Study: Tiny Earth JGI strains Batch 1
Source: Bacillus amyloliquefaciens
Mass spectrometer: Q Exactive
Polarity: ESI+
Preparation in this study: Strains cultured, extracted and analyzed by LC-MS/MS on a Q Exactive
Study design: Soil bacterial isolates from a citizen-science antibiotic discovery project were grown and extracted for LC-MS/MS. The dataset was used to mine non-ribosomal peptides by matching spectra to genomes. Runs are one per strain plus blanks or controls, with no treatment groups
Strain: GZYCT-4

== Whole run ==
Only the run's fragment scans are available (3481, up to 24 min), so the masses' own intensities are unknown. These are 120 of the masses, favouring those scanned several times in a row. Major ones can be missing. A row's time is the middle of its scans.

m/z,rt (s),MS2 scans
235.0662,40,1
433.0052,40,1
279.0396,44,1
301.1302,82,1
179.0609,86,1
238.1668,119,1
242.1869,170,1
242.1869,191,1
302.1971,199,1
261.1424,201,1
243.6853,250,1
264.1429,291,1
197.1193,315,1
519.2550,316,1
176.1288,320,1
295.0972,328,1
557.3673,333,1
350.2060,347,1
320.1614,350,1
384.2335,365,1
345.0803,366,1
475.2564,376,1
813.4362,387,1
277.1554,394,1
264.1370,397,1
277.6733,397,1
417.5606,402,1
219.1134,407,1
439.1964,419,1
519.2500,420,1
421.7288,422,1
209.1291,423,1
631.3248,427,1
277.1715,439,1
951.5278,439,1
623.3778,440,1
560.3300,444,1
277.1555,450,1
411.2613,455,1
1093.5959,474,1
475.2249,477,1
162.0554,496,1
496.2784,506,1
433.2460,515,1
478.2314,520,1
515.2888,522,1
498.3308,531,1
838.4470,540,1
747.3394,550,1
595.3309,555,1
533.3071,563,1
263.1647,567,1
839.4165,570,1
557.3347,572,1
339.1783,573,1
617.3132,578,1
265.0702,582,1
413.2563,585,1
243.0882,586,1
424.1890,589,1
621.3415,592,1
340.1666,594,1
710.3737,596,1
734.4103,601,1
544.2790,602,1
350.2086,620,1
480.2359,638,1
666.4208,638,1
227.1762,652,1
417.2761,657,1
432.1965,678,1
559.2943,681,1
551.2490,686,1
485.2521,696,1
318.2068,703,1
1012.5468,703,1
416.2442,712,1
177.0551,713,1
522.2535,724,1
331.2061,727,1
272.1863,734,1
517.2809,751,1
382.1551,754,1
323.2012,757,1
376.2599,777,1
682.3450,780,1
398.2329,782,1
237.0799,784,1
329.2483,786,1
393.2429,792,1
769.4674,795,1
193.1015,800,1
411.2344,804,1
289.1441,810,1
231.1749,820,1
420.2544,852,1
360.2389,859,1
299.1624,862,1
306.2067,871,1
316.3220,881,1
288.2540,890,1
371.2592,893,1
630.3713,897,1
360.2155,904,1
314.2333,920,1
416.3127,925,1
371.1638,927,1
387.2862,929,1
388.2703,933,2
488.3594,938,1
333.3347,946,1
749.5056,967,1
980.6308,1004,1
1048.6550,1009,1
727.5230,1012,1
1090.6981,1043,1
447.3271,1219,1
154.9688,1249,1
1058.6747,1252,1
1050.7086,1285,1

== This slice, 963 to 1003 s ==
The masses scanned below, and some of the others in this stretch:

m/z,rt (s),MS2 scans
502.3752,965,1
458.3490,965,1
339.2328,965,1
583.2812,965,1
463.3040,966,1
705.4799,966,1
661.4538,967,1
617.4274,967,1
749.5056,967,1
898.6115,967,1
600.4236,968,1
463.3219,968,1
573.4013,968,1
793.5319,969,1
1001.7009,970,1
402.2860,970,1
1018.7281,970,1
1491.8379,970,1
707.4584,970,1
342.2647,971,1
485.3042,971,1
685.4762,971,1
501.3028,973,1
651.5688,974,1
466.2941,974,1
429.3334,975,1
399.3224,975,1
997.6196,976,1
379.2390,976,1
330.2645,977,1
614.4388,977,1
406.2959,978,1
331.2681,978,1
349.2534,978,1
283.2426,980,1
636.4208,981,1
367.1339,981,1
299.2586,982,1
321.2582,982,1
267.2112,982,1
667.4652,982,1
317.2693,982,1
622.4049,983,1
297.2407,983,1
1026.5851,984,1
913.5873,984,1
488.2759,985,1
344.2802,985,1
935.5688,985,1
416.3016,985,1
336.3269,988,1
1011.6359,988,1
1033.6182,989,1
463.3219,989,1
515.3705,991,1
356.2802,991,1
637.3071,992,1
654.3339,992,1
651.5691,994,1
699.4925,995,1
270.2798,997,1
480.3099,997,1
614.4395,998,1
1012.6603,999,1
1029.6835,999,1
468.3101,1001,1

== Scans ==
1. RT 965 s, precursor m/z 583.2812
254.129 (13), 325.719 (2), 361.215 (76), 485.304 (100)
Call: Best ion formula, uncertain: C31H45NaO7P+. Estimated probability 0.61.

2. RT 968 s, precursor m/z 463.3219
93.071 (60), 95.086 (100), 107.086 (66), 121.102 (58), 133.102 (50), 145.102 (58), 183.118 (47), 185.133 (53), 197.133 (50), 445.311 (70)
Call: Best ion formula, uncertain: C31H43O3+. Estimated probability 0.81.

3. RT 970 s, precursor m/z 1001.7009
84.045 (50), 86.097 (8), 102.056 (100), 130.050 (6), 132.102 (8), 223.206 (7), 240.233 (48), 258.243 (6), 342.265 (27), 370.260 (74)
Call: Best ion formula, uncertain: C52H97N4O14+. Another ion of the same compound would help confirm this. Estimated probability 0.72.

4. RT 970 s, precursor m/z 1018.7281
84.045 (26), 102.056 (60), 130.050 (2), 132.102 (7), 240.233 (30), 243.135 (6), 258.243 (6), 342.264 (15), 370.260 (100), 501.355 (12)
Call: C52H100N5O14+; most likely C26H48N2O7 as [2M+NH4]+. No structure assigned. Another ion of the same compound would help confirm this. Estimated probability 0.78.

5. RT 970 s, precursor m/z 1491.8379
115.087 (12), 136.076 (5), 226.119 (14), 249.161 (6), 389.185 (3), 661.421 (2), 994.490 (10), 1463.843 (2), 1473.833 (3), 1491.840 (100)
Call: C74H115N12O20+; most likely C74H114N12O20 as [M+H]+. No structure assigned. Estimated probability 0.91. Class: Peptidomimetics.
Chance of each structure for C74H114N12O20 [M+H]+: Plipastatin B 1, CCCCCCCCCCCCCC(O)CC(=O)NC(CCC(=O)O)C(=O)NC(CCCN)C(=O)NC1Cc2ccc(cc2)OC(=O)C(C(C)CC)NC(=O)C(Cc2ccc(O)cc2)NC(=O)C(CCC(N)=O)NC(=O)C2CCCN2C(=O)C(C(C)C)NC(=O)C(CCC(=O)O)NC(=O)C(C(C)O)NC1=O: 0.21; SNA-60-367-5, CCC(C)C1N=C(O)C(Cc2ccc(O)cc2)N=C(O)C(CCC(N)=O)N=C(O)C2CCCN2C(=O)C(C(C)C)N=C(O)C(CCC(=O)O)N=C(O)C(C(C)O)N=C(O)C(NC(=O)C(CCCN)NC(=O)C(CCC(=O)O)NC(=O)CC(O)CCCCCCCCCCC(C)C)Cc2ccc(cc2)OC1=O: 0.14; SNA-60-367-8, CCCCCCCCCCCCCCC(O)CC(=O)NC(CCC(=O)O)C(=O)NC(CCCN)C(=O)NC1Cc2ccc(cc2)OC(=O)C(C(C)C)NC(=O)C(Cc2ccc(O)cc2)NC(=O)C(CCC(N)=O)NC(=O)C2CCCN2C(=O)C(C(C)C)NC(=O)C(CCC(=O)O)NC(=O)C(C(C)O)NC1=O: 0.05; other: 0.60

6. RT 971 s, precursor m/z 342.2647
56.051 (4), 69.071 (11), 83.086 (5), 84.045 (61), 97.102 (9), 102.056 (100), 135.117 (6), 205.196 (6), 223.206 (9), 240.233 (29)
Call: The ion is C19H36NO4+. Estimated probability 0.99.

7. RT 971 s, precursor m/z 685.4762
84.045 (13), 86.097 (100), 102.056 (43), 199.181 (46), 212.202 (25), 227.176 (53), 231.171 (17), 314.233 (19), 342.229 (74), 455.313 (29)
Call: C35H65N4O9+; most likely C35H64N4O9 as [M+H]+. No structure assigned. Estimated probability 0.99.

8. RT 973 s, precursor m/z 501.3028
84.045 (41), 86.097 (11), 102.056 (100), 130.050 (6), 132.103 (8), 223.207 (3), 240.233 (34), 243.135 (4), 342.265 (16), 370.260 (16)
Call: Ranked ion formulas (unconfirmed): C21H45N2O11+, score 0.12. Small ions: 132.103 C6H14NO2+, 130.050 C5H8NO3+, 102.056 C4H8NO2+, 86.097 C5H12N+, 84.045 C4H6NO+.

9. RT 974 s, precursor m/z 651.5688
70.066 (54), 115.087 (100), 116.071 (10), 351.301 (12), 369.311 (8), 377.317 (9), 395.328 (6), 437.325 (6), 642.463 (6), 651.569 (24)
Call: C39H75N2O5+; most likely C39H74N2O5 as [M+H]+. No structure assigned. Estimated probability 0.95. Class: Carboxylic acids and derivatives.
Chance of each structure for C39H74N2O5 [M+H]+: CCCCCCCCC=CCCCCCCCC(=O)OC(CCCCCCCCCCCCC)CC(=O)NC(CCCN)C(=O)O (in silico): 0.12; CCCCCCCCC=CCCCCCCCC(=O)OC(CCCCCCCC)CCCCCCC(=O)NC(CCCN)C(=O)O: 0.08; CCCCCCC=CCCCCCCCC(=O)OC(CCCCCCCCC)CCCCCCCC(=O)NC(CCCN)C(=O)O: 0.05; other: 0.75

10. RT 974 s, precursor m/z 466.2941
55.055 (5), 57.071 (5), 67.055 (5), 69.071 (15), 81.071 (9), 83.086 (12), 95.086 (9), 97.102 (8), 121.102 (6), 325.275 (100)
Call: [M+H]+ of LPE 17:1, C22H44NO7P (rule-based lipid annotation).

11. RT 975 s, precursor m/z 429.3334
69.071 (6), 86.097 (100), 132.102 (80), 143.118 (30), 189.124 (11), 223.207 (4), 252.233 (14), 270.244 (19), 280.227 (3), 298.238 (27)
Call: C23H45N2O5+; most likely C23H44N2O5 as [M+H]+. No structure assigned. Estimated probability 0.99. Class: Carboxylic acids and derivatives.

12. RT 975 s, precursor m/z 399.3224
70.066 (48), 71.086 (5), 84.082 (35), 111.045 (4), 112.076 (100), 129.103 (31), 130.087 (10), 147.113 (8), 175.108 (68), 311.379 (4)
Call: C22H43N2O4+; most likely C22H42N2O4 as [M+H]+. No structure assigned. Estimated probability 0.97. Class: Carboxylic acids and derivatives.
Chance of each structure for C22H42N2O4 [M+H]+: CCCCCCCCCCCCCCC(=O)NC(CCCNC(C)=O)C(=O)O (in silico): 0.08; CCCCCCCCCCCCCCC(=O)NCCCC(NC(C)=O)C(=O)O (in silico): 0.06; other: 0.86

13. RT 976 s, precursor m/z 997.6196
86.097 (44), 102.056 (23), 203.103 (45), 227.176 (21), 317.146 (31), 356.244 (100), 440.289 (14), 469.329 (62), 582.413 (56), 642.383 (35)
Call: Small ions: 102.056 C4H8NO2+, 86.097 C5H12N+.

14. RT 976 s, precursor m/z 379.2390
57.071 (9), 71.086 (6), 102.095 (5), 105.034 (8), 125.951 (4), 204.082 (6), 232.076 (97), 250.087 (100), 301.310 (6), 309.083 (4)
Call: C24H27NO2, seen as [M+NH4]+; assigned to Octocrylene, CCCCC(CC)COC(=O)C(C#N)=C(c1ccccc1)c1ccccc1. Estimated probability 0.95. Class: Benzene and substituted derivatives.
Chance of each structure for C24H27NO2 [M+NH4]+: Octocrylene, CCCCC(CC)COC(=O)C(C#N)=C(c1ccccc1)c1ccccc1: 0.95; other: 0.05

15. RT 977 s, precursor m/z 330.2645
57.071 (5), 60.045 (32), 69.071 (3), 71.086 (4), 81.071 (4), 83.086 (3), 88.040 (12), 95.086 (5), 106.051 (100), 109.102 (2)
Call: C18H36NO4+; most likely C18H35NO4 as [M+H]+. No structure assigned. Estimated probability 1.00. Class: Carboxylic acids and derivatives.

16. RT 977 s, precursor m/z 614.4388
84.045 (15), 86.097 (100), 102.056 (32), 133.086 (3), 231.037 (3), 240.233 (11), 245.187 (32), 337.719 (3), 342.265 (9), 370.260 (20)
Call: C32H60N3O8+; most likely C32H59N3O8 as [M+H]+. No structure assigned. Estimated probability 0.99.

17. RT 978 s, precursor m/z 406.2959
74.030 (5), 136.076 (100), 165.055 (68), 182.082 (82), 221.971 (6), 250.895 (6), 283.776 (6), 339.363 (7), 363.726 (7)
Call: [M+H]+ of C24H39NO4; probably Tyr-C15:0, CCCCCCCCCCCCCCC(=O)NC(Cc1ccc(O)cc1)C(=O)O or a near isomer. Estimated probability 0.77. Class: Carboxylic acids and derivatives.

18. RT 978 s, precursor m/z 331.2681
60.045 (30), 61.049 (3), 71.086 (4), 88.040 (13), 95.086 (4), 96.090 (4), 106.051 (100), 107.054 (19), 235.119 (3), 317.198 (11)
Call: C18H36NO4+; most likely C18H35NO4 as [M+H]+. No structure assigned. Estimated probability 0.93. Class: Carboxylic acids and derivatives. What was isolated is the M+1 isotope of that ion.

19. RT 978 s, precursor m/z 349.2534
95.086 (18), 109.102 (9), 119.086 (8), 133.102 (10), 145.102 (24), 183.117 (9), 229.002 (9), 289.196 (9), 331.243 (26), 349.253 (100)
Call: The ion is C25H33O+. Estimated probability 0.98.

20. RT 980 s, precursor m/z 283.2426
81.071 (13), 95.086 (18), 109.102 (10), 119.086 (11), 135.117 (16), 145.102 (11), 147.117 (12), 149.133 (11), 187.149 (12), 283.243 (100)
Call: The ion is C21H31+. Estimated probability 0.95.
Chance of each structure for C21H34O2 [M+H-2H2O]+: C=CC1CCC2C3C(O)CC4CC(O)CCC4(C)C3CCC12C: 0.16; C=CC1CCC2C3CCC4CC(O)CCC4(C)C3CC(O)C12C: 0.09; other: 0.75

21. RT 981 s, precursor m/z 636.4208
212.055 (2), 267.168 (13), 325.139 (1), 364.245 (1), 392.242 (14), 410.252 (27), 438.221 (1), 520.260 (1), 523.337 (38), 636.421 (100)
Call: Elutes with scan 16, and the two masses fit one molecule, C32H59N3O8, as [M+H]+ there and [M+Na]+ here. That would make the ion C32H59N3NaO8+.

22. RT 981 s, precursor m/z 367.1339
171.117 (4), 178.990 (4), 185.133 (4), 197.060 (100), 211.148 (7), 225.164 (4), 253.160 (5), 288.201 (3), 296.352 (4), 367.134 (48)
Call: Tentatively bis(4-phenoxyphenyl)methanone, O=C(c1ccc(Oc2ccccc2)cc1)c1ccc(Oc2ccccc2)cc1 (C25H18O3, [M+H]+). Estimated probability 0.61.
Chance of each structure for C25H18O3 [M+H]+: bis(4-phenoxyphenyl)methanone, O=C(c1ccc(Oc2ccccc2)cc1)c1ccc(Oc2ccccc2)cc1: 0.61; other: 0.39

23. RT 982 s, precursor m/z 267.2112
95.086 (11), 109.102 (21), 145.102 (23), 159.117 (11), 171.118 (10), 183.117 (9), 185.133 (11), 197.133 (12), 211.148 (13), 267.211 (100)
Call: The ion is C20H27+. Estimated probability 0.99.

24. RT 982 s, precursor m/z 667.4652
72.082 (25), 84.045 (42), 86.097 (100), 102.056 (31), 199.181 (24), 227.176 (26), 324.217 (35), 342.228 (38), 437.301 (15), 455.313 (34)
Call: Ranked ion formulas (unconfirmed): C35H63N4O8+, score 0.18. Small ions: 102.056 C4H8NO2+, 86.097 C5H12N+, 84.045 C4H6NO+.

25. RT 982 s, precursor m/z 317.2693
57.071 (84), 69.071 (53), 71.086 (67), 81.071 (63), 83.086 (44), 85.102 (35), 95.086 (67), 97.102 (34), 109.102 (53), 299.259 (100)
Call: [M+H]+ of MG 15:0, C18H36O4. Estimated probability 0.92.

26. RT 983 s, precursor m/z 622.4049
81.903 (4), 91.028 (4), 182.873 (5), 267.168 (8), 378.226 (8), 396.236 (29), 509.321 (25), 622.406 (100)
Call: C31H57N3NaO8+; most likely C31H57N3O8 as [M+Na]+. No structure assigned. Another ion of the same compound would help confirm this. Estimated probability 0.87.

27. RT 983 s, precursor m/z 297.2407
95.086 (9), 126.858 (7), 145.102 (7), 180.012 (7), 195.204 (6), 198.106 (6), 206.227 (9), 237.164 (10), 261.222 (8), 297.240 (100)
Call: The ion is C16H34NaO3+. Another ion of the same compound would help confirm this.

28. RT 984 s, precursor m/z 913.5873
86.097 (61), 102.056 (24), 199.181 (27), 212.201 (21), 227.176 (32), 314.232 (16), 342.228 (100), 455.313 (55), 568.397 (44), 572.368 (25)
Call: Small ions: 102.056 C4H8NO2+, 86.097 C5H12N+.

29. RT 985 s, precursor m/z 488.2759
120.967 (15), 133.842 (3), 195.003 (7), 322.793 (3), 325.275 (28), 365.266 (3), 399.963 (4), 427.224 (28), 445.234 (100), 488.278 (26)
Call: C22H44NNaO7P+; most likely C22H44NO7P as [M+Na]+. No structure assigned. Estimated probability 0.98. Class: Glycerophospholipids.

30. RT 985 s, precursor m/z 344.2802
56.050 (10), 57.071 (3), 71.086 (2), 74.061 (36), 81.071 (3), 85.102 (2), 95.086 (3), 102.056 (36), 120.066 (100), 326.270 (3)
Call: The ion is C19H38NO4+. Estimated probability 1.00. Class: Carboxylic acids and derivatives.

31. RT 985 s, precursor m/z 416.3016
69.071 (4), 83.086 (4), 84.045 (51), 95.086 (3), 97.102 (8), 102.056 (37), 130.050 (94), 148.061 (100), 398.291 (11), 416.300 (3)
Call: C22H42NO6+; most likely C22H41NO6 as [M+H]+. No structure assigned. Estimated probability 1.00. Class: Carboxylic acids and derivatives.
Chance of each structure for C22H41NO6 [M+H]+: CCCCCCCCCCCCCCC(O)CC(=O)NC(CCC(=O)O)C(=O)O (in silico): 0.19; other: 0.81

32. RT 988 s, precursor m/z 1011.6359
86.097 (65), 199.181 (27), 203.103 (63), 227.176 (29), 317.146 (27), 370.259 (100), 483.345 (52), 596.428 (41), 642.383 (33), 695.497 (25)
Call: Small ions: 86.097 C5H12N+.

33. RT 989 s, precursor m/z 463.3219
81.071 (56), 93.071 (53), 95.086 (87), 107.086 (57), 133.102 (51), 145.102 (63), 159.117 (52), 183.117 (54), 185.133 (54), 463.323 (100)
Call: The ion is best explained as C31H43O3+.

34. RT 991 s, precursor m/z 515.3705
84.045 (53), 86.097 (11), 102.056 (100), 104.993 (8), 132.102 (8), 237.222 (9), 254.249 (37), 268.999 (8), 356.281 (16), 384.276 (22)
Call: C27H51N2O7+; most likely C27H50N2O7 as [M+H]+. No structure assigned. Estimated probability 0.99. Class: Carboxylic acids and derivatives.
Chance of each structure for C27H50N2O7 [M+H]+: CCCCCCCCCCCCCC(O)CC(=O)NC(CCC(=O)O)C(=O)NC(CC(C)C)C(=O)O (in silico): 0.06; CCCCCCCCCCCCCC(O)CC(=O)NC(CCC(=O)O)C(=O)NC(C(=O)O)C(C)CC (in silico): 0.05; other: 0.89

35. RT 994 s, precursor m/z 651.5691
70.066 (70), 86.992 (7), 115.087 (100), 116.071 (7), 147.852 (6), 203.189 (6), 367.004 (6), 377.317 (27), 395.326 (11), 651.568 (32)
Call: C39H75N2O5+; most likely C39H74N2O5 as [M+H]+. No structure assigned. Estimated probability 0.95. Class: Carboxylic acids and derivatives.
Chance of each structure for C39H74N2O5 [M+H]+: CCCCCCCCC=CCCCCCCCC(=O)OC(CCCCCCCCCCCCC)CC(=O)NC(CCCN)C(=O)O (in silico): 0.12; CCCCCCCCC=CCCCCCCCC(=O)OC(CCCCCCCC)CCCCCCC(=O)NC(CCCN)C(=O)O: 0.08; CCCCCCC=CCCCCCCCC(=O)OC(CCCCCCCCC)CCCCCCCC(=O)NC(CCCN)C(=O)O: 0.05; other: 0.75

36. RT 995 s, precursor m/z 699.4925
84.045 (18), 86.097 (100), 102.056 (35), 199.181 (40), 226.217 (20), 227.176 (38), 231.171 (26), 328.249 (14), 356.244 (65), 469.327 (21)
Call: C36H67N4O9+; most likely C36H66N4O9 as [M+H]+. No structure assigned. Estimated probability 0.99. Class: Carboxylic acids and derivatives.
Chance of each structure for C36H66N4O9 [M+H]+: CCC(C)CCCCCCCC(O)CC(=O)NC(CCC(=O)O)C(=O)NC(CC(C)C)C(=O)NC(CC(C)C)C(=O)NC(C(=O)O)C(C)C (in silico): 0.10; CCCCCCCCCCCC(O)CC(=O)NC(CCC(=O)O)C(=O)NC(CC(C)C)C(=O)NC(CC(C)C)C(=O)NC(C(=O)O)C(C)C (in silico): 0.07; other: 0.83

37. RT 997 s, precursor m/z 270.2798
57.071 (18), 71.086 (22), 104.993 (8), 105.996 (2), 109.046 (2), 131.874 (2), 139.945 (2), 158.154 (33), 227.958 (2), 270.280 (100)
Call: C17H36NO+; most likely C17H35NO as [M+H]+. No structure assigned. Estimated probability 0.95.
Chance of each structure for C17H35NO [M+H]+: N,N-bis(2-ethylhexyl)formamide, CCCCC(CC)CN(C=O)CC(CC)CCCC: 0.28; N,N-dioctylformamide, CCCCCCCCN(C=O)CCCCCCCC: 0.06; N-octylnonanamide, CCCCCCCCNC(=O)CCCCCCCC: 0.04; other: 0.62

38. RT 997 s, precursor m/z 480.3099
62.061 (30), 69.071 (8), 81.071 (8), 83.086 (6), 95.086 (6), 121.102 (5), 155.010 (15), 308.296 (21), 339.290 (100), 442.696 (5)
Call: [M+H]+ of LPE 18:1, C23H46NO7P (rule-based lipid annotation).

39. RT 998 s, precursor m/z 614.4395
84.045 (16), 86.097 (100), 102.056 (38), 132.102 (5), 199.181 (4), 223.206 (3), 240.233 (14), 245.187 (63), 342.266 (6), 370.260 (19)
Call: C32H60N3O8+; most likely C32H59N3O8 as [M+H]+. No structure assigned. Estimated probability 0.99.

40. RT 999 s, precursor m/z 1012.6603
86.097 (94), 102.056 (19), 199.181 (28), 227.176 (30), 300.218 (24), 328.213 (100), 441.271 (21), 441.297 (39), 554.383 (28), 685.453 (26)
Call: C50H90N7O14+; most likely C50H89N7O14 as [M+H]+. No structure assigned. Estimated probability 0.89.
Chance of each structure for C50H89N7O14 [M+H]+: CCCCCCCCCC(O)CC(=O)NC(CCC(=O)O)C(=O)NC(CC(C)C)C(=O)NC(CC(C)C)C(=O)NC(C(=O)NC(CC(=O)O)C(=O)NC(CC(C)C)C(=O)NC(CC(C)C)C(=O)O)C(C)C (in silico): 0.19; other: 0.81

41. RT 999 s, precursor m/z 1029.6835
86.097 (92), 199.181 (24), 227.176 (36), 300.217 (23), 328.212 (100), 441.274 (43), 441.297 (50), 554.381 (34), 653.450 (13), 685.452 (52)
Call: Elutes with scan 40, and together they fit one molecule, C50H89N7O14, as [M+H]+ there and [M+NH4]+ here. So this ion is probably C50H93N8O14+.

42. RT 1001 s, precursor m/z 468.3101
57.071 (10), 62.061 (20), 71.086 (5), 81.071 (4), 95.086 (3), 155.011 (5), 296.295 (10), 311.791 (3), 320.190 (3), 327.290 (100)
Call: Lipid: LPE 17:0 (C22H46NO7P, [M+H]+).

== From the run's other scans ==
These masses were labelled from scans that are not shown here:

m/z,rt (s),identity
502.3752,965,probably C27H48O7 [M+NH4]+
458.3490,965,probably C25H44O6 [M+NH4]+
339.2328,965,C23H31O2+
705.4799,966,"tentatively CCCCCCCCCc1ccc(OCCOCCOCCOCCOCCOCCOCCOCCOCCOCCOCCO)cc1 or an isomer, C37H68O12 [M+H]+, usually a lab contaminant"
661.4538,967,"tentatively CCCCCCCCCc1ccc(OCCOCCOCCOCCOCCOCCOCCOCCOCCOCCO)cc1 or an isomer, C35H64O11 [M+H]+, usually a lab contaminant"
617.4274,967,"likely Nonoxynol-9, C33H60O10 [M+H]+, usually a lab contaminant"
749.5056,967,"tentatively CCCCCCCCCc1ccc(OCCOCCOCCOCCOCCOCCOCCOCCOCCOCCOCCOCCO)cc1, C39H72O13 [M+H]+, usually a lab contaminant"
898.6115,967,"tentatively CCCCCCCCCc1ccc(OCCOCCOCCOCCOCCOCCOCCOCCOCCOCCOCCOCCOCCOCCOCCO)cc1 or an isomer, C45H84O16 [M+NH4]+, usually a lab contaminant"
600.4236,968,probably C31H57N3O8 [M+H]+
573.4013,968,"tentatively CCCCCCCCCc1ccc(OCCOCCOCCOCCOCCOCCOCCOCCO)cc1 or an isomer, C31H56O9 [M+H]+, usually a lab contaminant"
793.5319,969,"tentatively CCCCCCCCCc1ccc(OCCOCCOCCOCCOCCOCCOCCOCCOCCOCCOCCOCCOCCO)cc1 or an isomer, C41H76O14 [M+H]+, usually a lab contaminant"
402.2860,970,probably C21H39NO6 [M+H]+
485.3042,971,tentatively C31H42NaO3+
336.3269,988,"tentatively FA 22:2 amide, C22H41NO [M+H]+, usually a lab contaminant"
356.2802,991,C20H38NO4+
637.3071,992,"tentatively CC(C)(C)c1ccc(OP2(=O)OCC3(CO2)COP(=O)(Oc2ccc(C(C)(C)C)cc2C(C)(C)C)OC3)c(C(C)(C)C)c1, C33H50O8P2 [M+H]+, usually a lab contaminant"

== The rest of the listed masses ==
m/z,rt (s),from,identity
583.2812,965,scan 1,tentatively C31H45NaO7P+
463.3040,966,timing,probably [M+Na]+ of the molecule that gives 458.3490 (C25H44O6)
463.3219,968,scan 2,tentatively C31H43O3+
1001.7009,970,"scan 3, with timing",probably [2M+H]+ of the molecule that gives 1018.7281 (C26H48N2O7)
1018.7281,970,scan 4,probably C26H48N2O7 [2M+NH4]+
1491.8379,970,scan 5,probably C74H114N12O20 [M+H]+
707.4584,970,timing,probably [M+Na]+ of the molecule that gives 685.4762 (C35H64N4O9)
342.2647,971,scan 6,C19H36NO4+
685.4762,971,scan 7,probably C35H64N4O9 [M+H]+
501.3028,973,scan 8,no label
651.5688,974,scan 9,probably C39H74N2O5 [M+H]+
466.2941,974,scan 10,"LPE 17:1, C22H44NO7P [M+H]+"
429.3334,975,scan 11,probably C23H44N2O5 [M+H]+
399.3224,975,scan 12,probably C22H42N2O4 [M+H]+
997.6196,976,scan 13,no label
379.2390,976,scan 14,"Octocrylene, C24H27NO2 [M+NH4]+, usually a lab contaminant"
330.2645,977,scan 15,probably C18H35NO4 [M+H]+
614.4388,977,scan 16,probably C32H59N3O8 [M+H]+
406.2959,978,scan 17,"likely Tyr-C15:0 or an isomer, C24H39NO4 [M+H]+"
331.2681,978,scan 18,perhaps an isotope peak of C18H36NO4+
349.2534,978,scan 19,C25H33O+
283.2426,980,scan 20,C21H31+
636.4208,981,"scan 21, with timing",probably [M+Na]+ of the molecule that gives 614.4388 (C32H59N3O8)
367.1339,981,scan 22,"tentatively bis(4-phenoxyphenyl)methanone, C25H18O3 [M+H]+, usually a lab contaminant"
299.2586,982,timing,probably [M+H-H2O]+ of the molecule that gives 317.2693 (MG 15:0)
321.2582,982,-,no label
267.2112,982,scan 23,C20H27+
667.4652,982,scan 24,no label
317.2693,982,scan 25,"MG 15:0, C18H36O4 [M+H]+"
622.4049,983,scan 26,probably C31H57N3O8 [M+Na]+
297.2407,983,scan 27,probably C16H34NaO3+
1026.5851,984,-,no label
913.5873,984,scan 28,no label
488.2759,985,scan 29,probably C22H44NO7P [M+Na]+
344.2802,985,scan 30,C19H38NO4+
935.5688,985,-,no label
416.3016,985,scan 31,probably C22H41NO6 [M+H]+
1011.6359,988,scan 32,no label
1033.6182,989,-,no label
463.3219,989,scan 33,C31H43O3+
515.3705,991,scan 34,probably C27H50N2O7 [M+H]+
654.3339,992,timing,"probably [M+NH4]+ of the molecule that gives 637.3071 (C33H50O8P2), usually a lab contaminant"
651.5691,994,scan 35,probably C39H74N2O5 [M+H]+
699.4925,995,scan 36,probably C36H66N4O9 [M+H]+
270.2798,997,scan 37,probably C17H35NO [M+H]+
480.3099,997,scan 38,"LPE 18:1, C23H46NO7P [M+H]+"
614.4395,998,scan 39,probably C32H59N3O8 [M+H]+
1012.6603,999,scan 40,probably C50H89N7O14 [M+H]+
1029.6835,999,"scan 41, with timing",probably [M+NH4]+ of the molecule that gives 1012.6603 (C50H89N7O14)
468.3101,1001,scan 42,"LPE 17:0, C22H46NO7P [M+H]+"

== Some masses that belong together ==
- At 965 s, 2 masses probably come from one molecule, C25H44O6: 458.3490 [M+NH4]+ and 463.3040 [M+Na]+.
- At 970 s, 2 masses probably come from one molecule, C26H48N2O7: 1018.7281 [2M+NH4]+ and 1001.7009 [2M+H]+.
- At 971 s, 2 masses probably come from one molecule, C35H64N4O9: 685.4762 [M+H]+ and 707.4584 [M+Na]+.
- At 977 s, 2 masses probably come from one molecule, C32H59N3O8: 614.4388 [M+H]+ and 636.4208 [M+Na]+.
- At 982 s, 2 masses probably come from one molecule, MG 15:0 (C18H36O4): 317.2693 [M+H]+ and 299.2586 [M+H-H2O]+.
- At 992 s, 2 masses probably come from one molecule, tentatively CC(C)(C)c1ccc(OP2(=O)OCC3(CO2)COP(=O)(Oc2ccc(C(C)(C)C)cc2C(C)(C)C)OC3)c(C(C)(C)C)c1 (C33H50O8P2), usually a lab contaminant: 637.3071 [M+H]+ and 654.3339 [M+NH4]+.
- At 999 s, 2 masses probably come from one molecule, C50H89N7O14: 1012.6603 [M+H]+ and 1029.6835 [M+NH4]+.